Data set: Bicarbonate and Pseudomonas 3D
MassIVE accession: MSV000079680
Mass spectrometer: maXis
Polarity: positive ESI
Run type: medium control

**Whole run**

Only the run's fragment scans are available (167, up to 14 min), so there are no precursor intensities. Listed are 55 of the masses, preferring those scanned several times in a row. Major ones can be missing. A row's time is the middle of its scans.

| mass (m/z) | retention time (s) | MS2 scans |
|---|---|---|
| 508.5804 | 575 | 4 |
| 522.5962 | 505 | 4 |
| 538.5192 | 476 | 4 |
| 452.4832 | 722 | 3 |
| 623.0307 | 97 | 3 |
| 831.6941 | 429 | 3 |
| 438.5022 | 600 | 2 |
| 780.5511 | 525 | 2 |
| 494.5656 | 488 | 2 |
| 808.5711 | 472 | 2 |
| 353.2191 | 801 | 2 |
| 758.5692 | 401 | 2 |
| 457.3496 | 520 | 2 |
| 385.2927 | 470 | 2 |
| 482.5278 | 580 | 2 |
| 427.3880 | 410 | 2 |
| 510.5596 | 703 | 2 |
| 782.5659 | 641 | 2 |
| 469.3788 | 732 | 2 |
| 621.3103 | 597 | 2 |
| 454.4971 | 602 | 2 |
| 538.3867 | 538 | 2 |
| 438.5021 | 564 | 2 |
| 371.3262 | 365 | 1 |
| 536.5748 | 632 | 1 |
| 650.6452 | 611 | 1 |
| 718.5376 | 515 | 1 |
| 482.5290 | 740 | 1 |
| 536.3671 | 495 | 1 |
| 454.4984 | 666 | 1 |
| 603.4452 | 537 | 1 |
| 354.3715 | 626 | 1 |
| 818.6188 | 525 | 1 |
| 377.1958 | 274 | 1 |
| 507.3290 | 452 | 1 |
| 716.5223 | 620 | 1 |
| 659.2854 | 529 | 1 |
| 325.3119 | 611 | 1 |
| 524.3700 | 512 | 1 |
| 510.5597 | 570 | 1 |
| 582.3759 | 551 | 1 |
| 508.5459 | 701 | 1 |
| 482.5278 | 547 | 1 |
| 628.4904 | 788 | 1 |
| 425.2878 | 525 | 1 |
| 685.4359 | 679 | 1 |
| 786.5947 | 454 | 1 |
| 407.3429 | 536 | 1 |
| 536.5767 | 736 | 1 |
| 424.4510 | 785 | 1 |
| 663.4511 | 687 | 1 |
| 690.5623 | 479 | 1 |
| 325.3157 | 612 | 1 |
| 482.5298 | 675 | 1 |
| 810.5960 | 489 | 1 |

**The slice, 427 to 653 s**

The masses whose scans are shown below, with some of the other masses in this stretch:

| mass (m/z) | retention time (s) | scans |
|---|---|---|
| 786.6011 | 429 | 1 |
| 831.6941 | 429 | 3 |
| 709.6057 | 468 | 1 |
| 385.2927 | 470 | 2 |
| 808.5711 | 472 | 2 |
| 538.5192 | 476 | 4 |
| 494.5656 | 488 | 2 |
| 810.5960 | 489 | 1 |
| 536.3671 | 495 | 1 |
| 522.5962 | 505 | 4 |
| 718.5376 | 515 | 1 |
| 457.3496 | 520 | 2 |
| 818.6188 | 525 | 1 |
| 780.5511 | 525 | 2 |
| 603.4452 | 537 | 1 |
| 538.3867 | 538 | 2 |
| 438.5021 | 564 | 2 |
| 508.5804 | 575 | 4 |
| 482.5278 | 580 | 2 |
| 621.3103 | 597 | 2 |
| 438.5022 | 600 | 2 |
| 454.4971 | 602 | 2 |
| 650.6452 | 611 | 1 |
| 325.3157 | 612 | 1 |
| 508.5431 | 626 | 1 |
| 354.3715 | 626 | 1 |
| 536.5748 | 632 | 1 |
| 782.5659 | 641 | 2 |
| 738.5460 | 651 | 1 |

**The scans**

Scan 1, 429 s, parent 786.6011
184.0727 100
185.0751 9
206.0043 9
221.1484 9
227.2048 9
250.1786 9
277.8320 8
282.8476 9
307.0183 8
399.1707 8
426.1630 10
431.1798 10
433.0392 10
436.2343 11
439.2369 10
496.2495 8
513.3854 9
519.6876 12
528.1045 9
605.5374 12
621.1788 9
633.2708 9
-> phosphatidylcholine; PC 36:2; C44H84NO8P; [M+H]+.

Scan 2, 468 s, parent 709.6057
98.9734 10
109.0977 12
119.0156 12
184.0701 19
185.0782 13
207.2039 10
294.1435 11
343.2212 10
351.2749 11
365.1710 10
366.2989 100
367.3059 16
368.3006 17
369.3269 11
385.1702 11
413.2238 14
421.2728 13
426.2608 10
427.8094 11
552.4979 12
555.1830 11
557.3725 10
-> Tentative composition C40H82N2NaO6+. Another ion of the same compound would help confirm this.

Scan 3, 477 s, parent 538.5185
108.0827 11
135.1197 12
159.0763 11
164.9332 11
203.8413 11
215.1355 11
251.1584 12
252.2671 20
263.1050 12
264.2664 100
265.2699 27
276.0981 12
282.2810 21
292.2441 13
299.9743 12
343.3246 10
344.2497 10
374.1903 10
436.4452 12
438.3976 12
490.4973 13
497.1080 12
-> Cer 18:1;O2/16:0, C34H67NO3, [M+H]+; ceramide by its class-specific fragments. Double-bond positions are not determined.

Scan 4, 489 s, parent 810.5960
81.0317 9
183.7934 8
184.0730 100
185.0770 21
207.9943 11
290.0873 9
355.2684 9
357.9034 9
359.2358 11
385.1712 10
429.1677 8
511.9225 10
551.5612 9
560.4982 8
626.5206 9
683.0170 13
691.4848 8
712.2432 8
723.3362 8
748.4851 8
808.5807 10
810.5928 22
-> Level 3: PC 38:4 | C46H84NO8P | [M+H]+.

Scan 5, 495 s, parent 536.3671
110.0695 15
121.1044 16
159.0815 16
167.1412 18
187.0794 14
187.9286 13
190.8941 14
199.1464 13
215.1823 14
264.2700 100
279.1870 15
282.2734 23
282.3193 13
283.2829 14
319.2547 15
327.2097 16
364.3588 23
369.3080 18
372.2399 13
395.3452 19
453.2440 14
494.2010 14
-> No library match. Formula: undetermined. Neutral losses: C2H8NO4P to 395.3452.

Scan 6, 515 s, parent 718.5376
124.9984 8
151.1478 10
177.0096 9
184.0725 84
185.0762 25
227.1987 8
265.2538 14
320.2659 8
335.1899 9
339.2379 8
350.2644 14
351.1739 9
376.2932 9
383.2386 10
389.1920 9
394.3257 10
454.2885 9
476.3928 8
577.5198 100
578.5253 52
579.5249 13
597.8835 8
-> Fragments: 578.5253 C33H73NO4P+, 577.5198 C37H69O4+, 265.2538 C18H33O+, 151.1478 C11H19+. The ion is C39H77NO8P+. Class: Glycerophospholipids.

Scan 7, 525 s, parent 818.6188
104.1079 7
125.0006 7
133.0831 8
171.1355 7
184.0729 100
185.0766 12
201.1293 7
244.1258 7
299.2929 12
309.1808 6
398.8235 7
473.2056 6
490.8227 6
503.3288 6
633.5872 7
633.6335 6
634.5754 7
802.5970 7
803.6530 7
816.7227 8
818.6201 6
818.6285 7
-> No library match. Formula: undetermined. Low-mass fragments fit 104.1079 C5H14NO+.

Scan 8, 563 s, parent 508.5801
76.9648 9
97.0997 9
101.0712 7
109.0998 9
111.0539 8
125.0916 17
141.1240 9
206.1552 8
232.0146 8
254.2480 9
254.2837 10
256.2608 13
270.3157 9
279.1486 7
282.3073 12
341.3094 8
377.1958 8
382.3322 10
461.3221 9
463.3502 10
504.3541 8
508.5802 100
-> Tentative composition C35H74N+. A better scan would help confirm this.

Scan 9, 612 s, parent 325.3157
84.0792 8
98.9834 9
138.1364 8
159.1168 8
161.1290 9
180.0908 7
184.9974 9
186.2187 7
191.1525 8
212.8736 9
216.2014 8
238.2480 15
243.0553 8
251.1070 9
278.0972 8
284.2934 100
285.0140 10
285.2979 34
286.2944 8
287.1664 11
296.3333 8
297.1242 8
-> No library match. Formula: undetermined.

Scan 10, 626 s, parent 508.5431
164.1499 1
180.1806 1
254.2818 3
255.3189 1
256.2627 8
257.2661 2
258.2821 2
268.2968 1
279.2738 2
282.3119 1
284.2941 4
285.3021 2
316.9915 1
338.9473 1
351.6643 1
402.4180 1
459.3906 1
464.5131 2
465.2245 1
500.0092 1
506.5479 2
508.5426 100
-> Tentative composition C34H70NO+. A better scan would help confirm this.

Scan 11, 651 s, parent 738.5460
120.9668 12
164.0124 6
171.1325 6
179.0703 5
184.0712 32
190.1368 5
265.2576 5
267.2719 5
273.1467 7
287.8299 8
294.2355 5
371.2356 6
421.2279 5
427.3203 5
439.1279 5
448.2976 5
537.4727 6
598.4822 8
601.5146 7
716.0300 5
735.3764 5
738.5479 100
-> Fragment formulas: 448.2976 C26H43NO3P+, 179.0703 C10H11O3+. Level 3: PC O-34:5 | C42H76NO7P | [M+H]+.

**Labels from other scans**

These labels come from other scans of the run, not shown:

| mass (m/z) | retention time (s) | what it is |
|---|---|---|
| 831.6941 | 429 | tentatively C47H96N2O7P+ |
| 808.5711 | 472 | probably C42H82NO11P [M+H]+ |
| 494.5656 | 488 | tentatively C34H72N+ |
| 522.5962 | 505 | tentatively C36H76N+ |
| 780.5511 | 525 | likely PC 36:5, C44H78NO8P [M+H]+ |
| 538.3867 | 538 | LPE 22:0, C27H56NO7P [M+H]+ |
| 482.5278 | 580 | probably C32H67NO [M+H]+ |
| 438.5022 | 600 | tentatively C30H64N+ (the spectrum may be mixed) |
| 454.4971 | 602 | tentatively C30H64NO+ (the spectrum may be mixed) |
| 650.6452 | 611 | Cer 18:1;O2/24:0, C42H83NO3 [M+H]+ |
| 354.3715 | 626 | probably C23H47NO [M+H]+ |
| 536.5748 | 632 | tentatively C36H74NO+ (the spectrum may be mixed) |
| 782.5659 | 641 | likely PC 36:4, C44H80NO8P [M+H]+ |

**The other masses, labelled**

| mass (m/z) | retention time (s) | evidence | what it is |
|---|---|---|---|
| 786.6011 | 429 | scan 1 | PC 36:2, C44H84NO8P [M+H]+ |
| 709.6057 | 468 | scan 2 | tentatively C40H82N2NaO6+ |
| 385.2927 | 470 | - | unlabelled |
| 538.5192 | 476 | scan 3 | Cer 18:1;O2/16:0, C34H67NO3 [M+H]+ |
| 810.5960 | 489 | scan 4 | PC 38:4, C46H84NO8P [M+H]+ |
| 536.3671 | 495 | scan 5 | unlabelled |
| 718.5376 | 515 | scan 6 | C39H77NO8P+ |
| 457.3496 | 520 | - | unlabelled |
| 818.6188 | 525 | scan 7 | unlabelled |
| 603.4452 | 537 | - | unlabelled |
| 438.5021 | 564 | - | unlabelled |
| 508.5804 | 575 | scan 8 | tentatively C35H74N+ |
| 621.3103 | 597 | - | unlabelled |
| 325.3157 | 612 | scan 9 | unlabelled |
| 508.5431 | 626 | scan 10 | tentatively C34H70NO+ |
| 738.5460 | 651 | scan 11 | PC O-34:5, C42H76NO7P [M+H]+ |